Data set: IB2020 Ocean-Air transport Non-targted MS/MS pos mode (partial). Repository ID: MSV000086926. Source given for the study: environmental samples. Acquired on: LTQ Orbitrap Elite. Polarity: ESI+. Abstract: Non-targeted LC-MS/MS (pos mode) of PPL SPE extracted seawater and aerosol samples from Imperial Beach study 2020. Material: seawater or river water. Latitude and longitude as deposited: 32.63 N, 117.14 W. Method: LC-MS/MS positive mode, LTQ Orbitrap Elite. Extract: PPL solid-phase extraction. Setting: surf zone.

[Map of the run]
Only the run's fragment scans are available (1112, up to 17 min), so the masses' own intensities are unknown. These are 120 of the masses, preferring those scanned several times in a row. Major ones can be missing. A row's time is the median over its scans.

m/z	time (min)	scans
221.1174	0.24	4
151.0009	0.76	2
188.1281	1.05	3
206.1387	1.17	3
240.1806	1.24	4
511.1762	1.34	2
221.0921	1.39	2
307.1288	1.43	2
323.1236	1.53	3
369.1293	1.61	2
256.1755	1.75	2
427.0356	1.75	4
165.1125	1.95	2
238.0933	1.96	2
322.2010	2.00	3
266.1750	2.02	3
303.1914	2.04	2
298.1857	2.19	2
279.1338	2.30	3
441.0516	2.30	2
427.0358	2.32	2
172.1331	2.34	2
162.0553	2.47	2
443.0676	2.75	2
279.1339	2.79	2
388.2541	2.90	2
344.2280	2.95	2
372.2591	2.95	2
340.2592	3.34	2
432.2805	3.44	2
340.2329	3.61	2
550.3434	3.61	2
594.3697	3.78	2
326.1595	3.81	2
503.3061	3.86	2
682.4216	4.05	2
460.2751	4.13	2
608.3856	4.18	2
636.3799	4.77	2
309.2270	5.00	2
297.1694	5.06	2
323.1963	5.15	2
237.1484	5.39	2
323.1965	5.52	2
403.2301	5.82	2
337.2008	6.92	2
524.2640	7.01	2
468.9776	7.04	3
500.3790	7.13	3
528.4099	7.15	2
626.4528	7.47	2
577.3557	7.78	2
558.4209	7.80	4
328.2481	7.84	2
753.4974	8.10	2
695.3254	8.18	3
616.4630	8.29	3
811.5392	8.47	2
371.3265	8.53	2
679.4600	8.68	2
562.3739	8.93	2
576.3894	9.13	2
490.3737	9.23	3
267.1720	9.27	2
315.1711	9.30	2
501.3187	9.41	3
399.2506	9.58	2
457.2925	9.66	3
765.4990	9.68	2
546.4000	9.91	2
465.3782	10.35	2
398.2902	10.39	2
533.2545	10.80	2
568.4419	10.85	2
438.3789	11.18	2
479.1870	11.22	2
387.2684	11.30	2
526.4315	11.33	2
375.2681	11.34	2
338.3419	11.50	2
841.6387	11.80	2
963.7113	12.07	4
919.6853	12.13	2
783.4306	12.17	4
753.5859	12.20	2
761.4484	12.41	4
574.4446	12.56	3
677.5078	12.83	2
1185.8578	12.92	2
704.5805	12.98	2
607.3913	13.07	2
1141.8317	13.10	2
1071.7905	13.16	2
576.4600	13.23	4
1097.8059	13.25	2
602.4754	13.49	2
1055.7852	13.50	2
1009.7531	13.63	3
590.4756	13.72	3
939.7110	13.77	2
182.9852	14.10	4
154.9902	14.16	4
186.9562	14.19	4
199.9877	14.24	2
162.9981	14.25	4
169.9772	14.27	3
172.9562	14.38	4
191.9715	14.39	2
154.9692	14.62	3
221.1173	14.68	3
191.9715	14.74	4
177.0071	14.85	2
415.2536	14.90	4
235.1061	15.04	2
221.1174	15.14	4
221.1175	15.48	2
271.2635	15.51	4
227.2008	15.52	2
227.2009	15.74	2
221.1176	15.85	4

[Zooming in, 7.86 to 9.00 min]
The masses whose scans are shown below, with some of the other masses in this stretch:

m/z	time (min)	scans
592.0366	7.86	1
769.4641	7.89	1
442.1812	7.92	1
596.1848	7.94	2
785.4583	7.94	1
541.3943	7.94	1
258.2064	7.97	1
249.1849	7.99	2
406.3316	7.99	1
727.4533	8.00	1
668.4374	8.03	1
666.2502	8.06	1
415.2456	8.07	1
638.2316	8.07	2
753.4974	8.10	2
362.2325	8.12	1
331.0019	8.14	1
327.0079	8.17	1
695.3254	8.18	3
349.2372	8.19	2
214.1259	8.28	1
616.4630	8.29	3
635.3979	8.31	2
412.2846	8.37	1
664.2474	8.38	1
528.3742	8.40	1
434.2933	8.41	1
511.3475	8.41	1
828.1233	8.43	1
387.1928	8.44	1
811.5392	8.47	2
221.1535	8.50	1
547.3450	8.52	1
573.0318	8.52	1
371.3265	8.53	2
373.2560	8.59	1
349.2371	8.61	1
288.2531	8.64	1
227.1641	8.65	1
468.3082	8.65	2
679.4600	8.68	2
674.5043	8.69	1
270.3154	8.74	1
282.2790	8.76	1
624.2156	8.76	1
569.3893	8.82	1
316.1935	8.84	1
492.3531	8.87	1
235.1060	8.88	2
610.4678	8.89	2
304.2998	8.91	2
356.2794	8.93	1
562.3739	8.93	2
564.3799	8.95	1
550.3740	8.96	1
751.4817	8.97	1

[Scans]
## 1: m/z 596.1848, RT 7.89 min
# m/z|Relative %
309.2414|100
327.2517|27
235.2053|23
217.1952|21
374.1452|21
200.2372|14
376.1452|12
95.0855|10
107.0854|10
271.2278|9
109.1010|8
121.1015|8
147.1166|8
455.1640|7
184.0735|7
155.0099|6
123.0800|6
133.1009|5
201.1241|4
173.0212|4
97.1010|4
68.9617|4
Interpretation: Small ions: 147.1166 C11H15+, 123.0800 C8H11O+, 109.1010 C8H13+, 107.0854 C8H11+, 95.0855 C7H11+. No formula scored well. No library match.

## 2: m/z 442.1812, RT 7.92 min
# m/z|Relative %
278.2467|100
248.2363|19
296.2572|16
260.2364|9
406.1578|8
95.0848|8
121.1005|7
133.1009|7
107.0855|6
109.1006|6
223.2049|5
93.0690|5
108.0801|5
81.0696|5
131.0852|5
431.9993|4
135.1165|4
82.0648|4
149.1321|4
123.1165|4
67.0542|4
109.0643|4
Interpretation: Small ions: 133.1009 C10H13+, 131.0852 C10H11+, 121.1005 C9H13+, 109.1006 C8H13+, 108.0801 C7H10N+, 107.0855 C8H11+, 95.0848 C7H11+, 93.0690 C7H9+, 81.0696 C6H9+. Formula candidates: C21H33NO5PS+, score 0.10. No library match.

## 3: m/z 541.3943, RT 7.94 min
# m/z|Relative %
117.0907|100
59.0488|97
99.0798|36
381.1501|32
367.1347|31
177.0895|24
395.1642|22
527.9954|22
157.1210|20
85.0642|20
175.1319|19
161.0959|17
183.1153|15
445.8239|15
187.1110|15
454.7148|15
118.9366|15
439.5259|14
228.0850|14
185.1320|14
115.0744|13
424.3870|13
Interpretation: [M+H]+ of C27H56O10, probably PPG (9), CC(O)COC(C)COC(C)COC(C)COC(C)COC(C)COC(C)COC(C)COC(C)CO. Class: Organooxygen compounds.
Fragment ions: m/z 59.0488 C3H7O+; m/z 85.0642 C5H9O+; m/z 99.0798 C6H11O+; m/z 115.0744 C6H11O2+; m/z 117.0907 C6H13O2+; m/z 157.1210 C9H17O2+; m/z 161.0959 C11H13O+; m/z 175.1319 C9H19O3+; m/z 177.0895 C11H13O2+; m/z 183.1153 C14H15+; m/z 185.1320 C14H17+; m/z 187.1110 C13H15O+
Chance of each structure for C27H56O10 [M+H]+: 0.83 PPG (9), CC(O)COC(C)COC(C)COC(C)COC(C)COC(C)COC(C)COC(C)COC(C)CO; 0.17 none of these

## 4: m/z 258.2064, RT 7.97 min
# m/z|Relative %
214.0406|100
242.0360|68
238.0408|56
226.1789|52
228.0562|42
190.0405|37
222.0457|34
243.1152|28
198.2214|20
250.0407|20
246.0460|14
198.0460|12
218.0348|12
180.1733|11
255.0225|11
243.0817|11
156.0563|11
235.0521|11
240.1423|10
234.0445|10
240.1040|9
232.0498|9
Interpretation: Tentative composition C14H28NO3+. A better scan would help confirm this.

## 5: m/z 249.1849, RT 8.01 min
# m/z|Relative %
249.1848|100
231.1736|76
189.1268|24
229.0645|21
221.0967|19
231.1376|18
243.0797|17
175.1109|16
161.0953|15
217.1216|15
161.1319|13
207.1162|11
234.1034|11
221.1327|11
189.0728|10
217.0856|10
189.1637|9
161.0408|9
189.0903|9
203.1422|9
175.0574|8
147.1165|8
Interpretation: Likely formula C16H24O2 ([M+H]+, ion C16H25O2+).
Fragment ions: m/z 147.1165 C11H15+; m/z 161.0953 C11H13O+; m/z 161.1319 C12H17+; m/z 175.1109 C12H15O+; m/z 189.1268 C13H17O+; m/z 189.1637 C14H21+; m/z 203.1422 C14H19O+; m/z 231.1736 C16H23O+; m/z 249.1848 precursor

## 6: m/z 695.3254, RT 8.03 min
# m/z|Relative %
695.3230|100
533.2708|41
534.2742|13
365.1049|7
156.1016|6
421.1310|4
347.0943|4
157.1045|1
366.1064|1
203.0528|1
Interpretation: Tentative composition C33H52NaO14+.
Fragment ions: m/z 347.0943 C12H20NaO10+; m/z 365.1049 C12H22NaO11+; m/z 421.1310 C15H26NaO12+; m/z 533.2708 C27H42NaO9+; m/z 695.3230 precursor

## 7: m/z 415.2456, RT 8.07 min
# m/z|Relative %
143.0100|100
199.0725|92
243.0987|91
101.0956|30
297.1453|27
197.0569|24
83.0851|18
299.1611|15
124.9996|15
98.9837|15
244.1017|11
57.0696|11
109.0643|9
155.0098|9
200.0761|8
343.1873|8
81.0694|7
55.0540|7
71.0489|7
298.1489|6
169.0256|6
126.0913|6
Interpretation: Likely formula C18H39O8P ([M+H]+, ion C18H40O8P+).
Fragment ions: m/z 55.0540 C4H7+; m/z 57.0696 C4H9+; m/z 71.0489 C4H7O+; m/z 81.0694 C6H9+; m/z 83.0851 C6H11+; m/z 98.9837 H4O4P+; m/z 101.0956 C6H13O+; m/z 109.0643 C7H9O+; m/z 124.9996 C2H6O4P+; m/z 143.0100 C2H8O5P+; m/z 155.0098 C3H8O5P+; m/z 169.0256 C4H10O5P+; m/z 197.0569 C6H14O5P+; m/z 199.0725 C6H16O5P+; m/z 243.0987 C8H20O6P+; m/z 297.1453 C12H26O6P+; m/z 299.1611 C12H28O6P+; m/z 343.1873 C14H32O7P+

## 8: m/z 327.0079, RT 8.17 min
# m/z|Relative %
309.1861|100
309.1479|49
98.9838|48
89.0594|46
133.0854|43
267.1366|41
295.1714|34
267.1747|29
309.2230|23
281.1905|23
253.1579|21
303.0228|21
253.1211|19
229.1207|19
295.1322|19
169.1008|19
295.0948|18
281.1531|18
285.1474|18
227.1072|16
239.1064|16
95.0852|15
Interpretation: Composition C9H19Cl3O4P+; not identified further. A better scan would help confirm this.

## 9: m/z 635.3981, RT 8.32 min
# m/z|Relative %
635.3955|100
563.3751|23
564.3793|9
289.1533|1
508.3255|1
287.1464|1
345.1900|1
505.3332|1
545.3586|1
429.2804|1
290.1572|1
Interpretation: Likely formula C30H60O12 ([M+Na]+, ion C30H60NaO12+). Another ion of the same compound would help confirm this.

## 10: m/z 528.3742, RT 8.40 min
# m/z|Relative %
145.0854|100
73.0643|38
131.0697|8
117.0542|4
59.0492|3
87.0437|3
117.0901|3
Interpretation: Likely formula C25H50O10 ([M+NH4]+, ion C25H54NO10+).
Fragment ions: m/z 73.0643 C4H9O+; m/z 117.0542 C5H9O3+; m/z 131.0697 C6H11O3+; m/z 145.0854 C7H13O3+

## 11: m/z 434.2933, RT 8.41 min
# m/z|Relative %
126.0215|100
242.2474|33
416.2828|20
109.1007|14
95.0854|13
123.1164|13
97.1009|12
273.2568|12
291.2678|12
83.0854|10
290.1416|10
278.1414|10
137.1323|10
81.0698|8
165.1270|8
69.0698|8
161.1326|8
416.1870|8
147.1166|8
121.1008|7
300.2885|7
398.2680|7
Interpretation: Tentatively the lipid FA 20:1;O amide of taurine (C22H43NO5S, [M+H]+).
Fragment ions: m/z 69.0698 C5H9+; m/z 81.0698 C6H9+; m/z 83.0854 C6H11+; m/z 95.0854 C7H11+; m/z 97.1009 C7H13+; m/z 109.1007 C8H13+; m/z 121.1008 C9H13+; m/z 123.1164 C9H15+; m/z 126.0215 C2H8NO3S+; m/z 137.1323 C10H17+; m/z 147.1166 C11H15+; m/z 161.1326 C12H17+; m/z 165.1270 C11H17O+; m/z 242.2474 C15H32NO+; m/z 273.2568 C20H33+; m/z 278.1414 C12H24NO4S+; m/z 290.1416 C13H24NO4S+; m/z 291.2678 C20H35O+; m/z 300.2885 C18H38NO2+

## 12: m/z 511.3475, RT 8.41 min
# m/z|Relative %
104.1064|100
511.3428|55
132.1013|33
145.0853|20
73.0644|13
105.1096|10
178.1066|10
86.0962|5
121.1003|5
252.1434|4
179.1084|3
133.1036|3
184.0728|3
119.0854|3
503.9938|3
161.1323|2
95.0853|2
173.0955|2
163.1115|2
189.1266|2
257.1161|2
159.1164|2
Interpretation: Small ions: 145.0853 C7H13O3+, 132.1013 C6H14NO2+, 104.1064 C5H14NO+, 73.0644 C4H9O+. No formula scored well. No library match.

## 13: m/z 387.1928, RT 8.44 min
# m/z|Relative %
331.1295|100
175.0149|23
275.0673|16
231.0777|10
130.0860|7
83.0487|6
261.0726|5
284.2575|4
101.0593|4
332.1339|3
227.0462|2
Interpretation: Precursor loses C4H8 to 331.1295. Small ions: 130.0860 C6H12NO2+, 83.0487 C5H7O+. Formula candidates: C24H28NaO3+, score 0.14. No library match.

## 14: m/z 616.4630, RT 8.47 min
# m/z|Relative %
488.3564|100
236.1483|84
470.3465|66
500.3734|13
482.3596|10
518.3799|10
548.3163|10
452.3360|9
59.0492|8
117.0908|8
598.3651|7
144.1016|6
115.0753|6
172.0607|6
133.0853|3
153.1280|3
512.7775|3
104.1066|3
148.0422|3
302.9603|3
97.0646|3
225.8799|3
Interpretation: Composition C30H66NO11+; not identified further. A better scan would help confirm this.

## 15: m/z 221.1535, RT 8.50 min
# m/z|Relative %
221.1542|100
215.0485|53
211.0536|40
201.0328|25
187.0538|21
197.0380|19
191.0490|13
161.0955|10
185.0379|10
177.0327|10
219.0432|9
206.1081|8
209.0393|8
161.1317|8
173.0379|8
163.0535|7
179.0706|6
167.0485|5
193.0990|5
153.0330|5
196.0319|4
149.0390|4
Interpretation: Composition C14H21O2+; not identified further. A better scan would help confirm this.

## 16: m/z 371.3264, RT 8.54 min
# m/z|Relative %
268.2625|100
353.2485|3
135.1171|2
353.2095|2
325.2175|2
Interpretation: Tentative composition C21H43N2O3+.
Fragment ions: m/z 268.2625 C17H34NO+

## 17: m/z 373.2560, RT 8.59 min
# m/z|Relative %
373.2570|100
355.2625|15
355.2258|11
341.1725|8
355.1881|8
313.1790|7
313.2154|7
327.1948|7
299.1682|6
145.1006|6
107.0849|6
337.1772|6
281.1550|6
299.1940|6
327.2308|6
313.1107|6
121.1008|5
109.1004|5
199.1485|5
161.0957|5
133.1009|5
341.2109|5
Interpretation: Small ions: 145.1006 C11H13+, 133.1009 C10H13+, 121.1008 C9H13+, 109.1004 C8H13+, 107.0849 C8H11+. No formula scored well. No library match.

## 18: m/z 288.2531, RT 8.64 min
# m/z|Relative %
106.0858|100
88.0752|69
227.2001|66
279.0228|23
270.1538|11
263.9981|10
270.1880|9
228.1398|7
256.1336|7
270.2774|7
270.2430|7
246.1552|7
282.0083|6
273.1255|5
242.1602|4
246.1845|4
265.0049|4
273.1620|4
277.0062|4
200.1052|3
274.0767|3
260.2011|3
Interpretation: Likely Lauryl diethanolamide, CCCCCCCCCCCC(=O)N(CCO)CCO or a close isomer (C16H33NO3, [M+H]+). Class: Fatty Acyls. A better scan would help confirm this.
Fragment ions: m/z 88.0752 C4H10NO+; m/z 106.0858 C4H12NO2+; m/z 227.2001 C14H27O2+
Chance of each structure for C16H33NO3 [M+H]+: 0.39 Lauryl diethanolamide, CCCCCCCCCCCC(=O)N(CCO)CCO; 0.61 none of these

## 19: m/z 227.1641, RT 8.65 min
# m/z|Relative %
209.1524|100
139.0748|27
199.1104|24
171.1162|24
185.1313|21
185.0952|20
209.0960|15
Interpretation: Likely formula C13H22O3 ([M+H]+, ion C13H23O3+).
Fragment ions: m/z 139.0748 C8H11O2+; m/z 209.1524 C13H21O2+
Chance of each structure for C13H22O3 [M+H]+: 0.05 3-(1-Hydroxyoctyl)-5-methyl-2(5H)-furanone, CCCCCCCC(O)C1=CC(C)OC1=O; 0.04 CC1CCC2(O)C(C)(C)CC(=O)CC2(C)O1; 0.04 CC12CCC(O)C(C)(C)C13CCC(C2)OO3; 0.87 none of these

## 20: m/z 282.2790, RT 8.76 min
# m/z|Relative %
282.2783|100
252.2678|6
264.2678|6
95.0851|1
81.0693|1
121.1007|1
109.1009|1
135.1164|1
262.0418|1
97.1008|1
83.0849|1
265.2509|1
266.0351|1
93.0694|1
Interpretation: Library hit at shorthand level: SPB 18:1;O2 | C18H37NO2 | [M+H-H2O]+.
Fragment ions: m/z 81.0693 C6H9+; m/z 83.0849 C6H11+; m/z 93.0694 C7H9+; m/z 95.0851 C7H11+; m/z 97.1008 C7H13+; m/z 109.1009 C8H13+; m/z 121.1007 C9H13+; m/z 135.1164 C10H15+; m/z 252.2678 C17H34N+; m/z 264.2678 C18H34N+; m/z 282.2783 precursor

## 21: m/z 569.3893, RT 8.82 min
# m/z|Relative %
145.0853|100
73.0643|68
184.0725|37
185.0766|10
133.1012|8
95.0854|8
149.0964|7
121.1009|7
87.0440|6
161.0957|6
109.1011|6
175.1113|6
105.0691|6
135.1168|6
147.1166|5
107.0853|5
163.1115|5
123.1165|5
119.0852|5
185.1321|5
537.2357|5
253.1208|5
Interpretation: Small ions: 163.1115 C11H15O+, 147.1166 C11H15+, 145.0853 C7H13O3+, 123.1165 C9H15+, 121.1009 C9H13+, 119.0852 C9H11+, 109.1011 C8H13+, 107.0853 C8H11+, 105.0691 C8H9+, 95.0854 C7H11+, 87.0440 C4H7O2+, 73.0643 C4H9O+. No formula scored well. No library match.

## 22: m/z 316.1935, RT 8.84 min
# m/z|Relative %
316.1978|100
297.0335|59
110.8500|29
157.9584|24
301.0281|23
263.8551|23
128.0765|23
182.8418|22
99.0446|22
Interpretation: Composition C16H30NO3S+; not identified further. A better scan would help confirm this.

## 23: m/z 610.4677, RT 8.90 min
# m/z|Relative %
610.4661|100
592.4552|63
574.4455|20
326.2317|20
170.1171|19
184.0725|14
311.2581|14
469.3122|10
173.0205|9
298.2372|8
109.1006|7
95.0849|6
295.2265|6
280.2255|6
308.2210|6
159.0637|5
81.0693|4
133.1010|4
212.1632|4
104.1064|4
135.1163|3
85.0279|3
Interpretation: Likely formula C35H63NO7 ([M+H]+, ion C35H64NO7+).
Fragment ions: m/z 81.0693 C6H9+; m/z 85.0279 C4H5O2+; m/z 95.0849 C7H11+; m/z 104.1064 C5H14NO+; m/z 109.1006 C8H13+; m/z 133.1010 C10H13+; m/z 135.1163 C10H15+; m/z 159.0637 C7H11O4+; m/z 170.1171 C9H16NO2+; m/z 212.1632 C12H22NO2+; m/z 280.2255 C17H30NO2+; m/z 295.2265 C18H31O3+; m/z 298.2372 C17H32NO3+; m/z 308.2210 C18H30NO3+; m/z 326.2317 C18H32NO4+; m/z 574.4455 C35H60NO5+; m/z 592.4552 C35H62NO6+; m/z 610.4661 precursor

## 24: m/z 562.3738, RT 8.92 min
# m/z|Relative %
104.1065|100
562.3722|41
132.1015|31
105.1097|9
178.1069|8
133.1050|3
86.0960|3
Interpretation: Likely LDGCC 22:6, CCC=CCC=CCC=CCC=CCC=CCC=CCCC(=O)OCC(O)COC(OCC[N+](C)(C)C)C(=O)[O-] or a close isomer (C32H51NO7, [M+H]+).
Fragment ions: m/z 104.1065 C5H14NO+; m/z 132.1015 C6H14NO2+; m/z 178.1069 C7H16NO4+; m/z 562.3722 precursor

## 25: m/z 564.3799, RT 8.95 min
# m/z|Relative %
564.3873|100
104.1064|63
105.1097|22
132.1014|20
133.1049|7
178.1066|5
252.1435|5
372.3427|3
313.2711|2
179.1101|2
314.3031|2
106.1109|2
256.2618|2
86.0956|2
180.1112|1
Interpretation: Tentatively LDGCC 22:6, CCC=CCC=CCC=CCC=CCC=CCC=CCCC(=O)OCC(O)COC(OCC[N+](C)(C)C)C(=O)[O-] or a related isomer (C32H51NO7, [M+H]+). What was isolated is the M+2 isotope of that ion.

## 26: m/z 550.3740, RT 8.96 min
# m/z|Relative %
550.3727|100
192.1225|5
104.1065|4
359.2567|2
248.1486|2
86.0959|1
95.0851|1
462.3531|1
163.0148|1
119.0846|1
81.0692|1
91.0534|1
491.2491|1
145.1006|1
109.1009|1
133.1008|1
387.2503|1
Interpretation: Formula candidates: C31H52NO7+, score 0.89. If C31H52NO7+: peaks explained: 387.2503 C24H35O4+, 359.2567 C23H35O3+, 248.1486 C11H22NO5+, 192.1225 C8H18NO4+, 145.1006 C11H13+, 133.1008 C10H13+, 119.0846 C9H11+, 109.1009 C8H13+, 104.1065 C5H14NO+, 95.0851 C7H11+, 91.0534 C7H7+, 86.0959 C5H12N+, 81.0692 C6H9+. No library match.

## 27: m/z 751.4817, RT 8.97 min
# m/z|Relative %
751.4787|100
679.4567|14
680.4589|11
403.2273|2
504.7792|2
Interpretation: Composition C36H72NaO14+; not identified further. Another ion of the same compound would help confirm this.

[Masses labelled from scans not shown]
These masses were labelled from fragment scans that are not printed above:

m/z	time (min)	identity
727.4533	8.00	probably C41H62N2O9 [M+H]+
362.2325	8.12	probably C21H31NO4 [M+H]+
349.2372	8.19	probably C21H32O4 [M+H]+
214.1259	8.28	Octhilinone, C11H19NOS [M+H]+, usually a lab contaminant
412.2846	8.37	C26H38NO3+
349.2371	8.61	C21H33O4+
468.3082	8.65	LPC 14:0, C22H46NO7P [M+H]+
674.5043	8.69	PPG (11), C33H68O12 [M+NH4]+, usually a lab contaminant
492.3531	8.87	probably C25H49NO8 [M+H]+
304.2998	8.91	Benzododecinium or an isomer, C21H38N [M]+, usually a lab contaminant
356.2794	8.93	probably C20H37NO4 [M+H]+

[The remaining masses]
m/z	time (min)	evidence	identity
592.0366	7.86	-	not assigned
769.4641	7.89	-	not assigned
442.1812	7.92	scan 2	not assigned
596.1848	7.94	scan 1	not assigned
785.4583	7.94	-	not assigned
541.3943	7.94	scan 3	likely PPG (9), C27H56O10 [M+H]+, usually a lab contaminant
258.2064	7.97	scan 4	tentatively C14H28NO3+
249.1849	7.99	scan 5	probably C16H24O2 [M+H]+
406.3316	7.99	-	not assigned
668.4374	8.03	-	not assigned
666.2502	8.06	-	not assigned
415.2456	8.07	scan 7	probably C18H39O8P [M+H]+
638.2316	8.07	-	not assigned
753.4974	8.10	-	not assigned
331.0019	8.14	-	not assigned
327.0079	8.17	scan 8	probably C9H19Cl3O4P+
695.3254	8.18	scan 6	tentatively C33H52NaO14+
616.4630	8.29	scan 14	probably C30H66NO11+
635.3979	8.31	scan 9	probably C30H60O12 [M+Na]+
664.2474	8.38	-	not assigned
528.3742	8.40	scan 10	probably C25H50O10 [M+NH4]+
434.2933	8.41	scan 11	tentatively FA 20:1;O amide of taurine, C22H43NO5S [M+H]+
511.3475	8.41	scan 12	not assigned
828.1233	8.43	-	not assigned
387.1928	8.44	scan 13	not assigned
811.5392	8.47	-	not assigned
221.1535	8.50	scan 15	probably C14H21O2+
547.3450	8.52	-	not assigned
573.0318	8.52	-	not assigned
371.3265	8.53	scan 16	tentatively C21H43N2O3+
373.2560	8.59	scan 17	not assigned
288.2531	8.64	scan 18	likely Lauryl diethanolamide or an isomer, C16H33NO3 [M+H]+, usually a lab contaminant
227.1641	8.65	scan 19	probably C13H22O3 [M+H]+
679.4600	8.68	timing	probably [M+Na]+ of the molecule that gives 674.5043 (PPG (11)), usually a lab contaminant
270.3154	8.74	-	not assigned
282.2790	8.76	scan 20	putatively SPB 18:1;O2, C18H37NO2 [M+H-H2O]+
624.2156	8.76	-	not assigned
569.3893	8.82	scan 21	not assigned
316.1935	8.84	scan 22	probably C16H30NO3S+
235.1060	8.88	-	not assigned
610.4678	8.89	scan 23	probably C35H63NO7 [M+H]+
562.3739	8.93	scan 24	likely LDGCC 22:6 or an isomer, C32H51NO7 [M+H]+
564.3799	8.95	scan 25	perhaps an isotope peak of C32H52NO7+
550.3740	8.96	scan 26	not assigned
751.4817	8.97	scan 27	probably C36H72NaO14+

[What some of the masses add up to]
- At 8.69 min, 2 masses probably come from one molecule, PPG (11) (C33H68O12), usually a lab contaminant: 674.5043 [M+NH4]+ and 679.4600 [M+Na]+.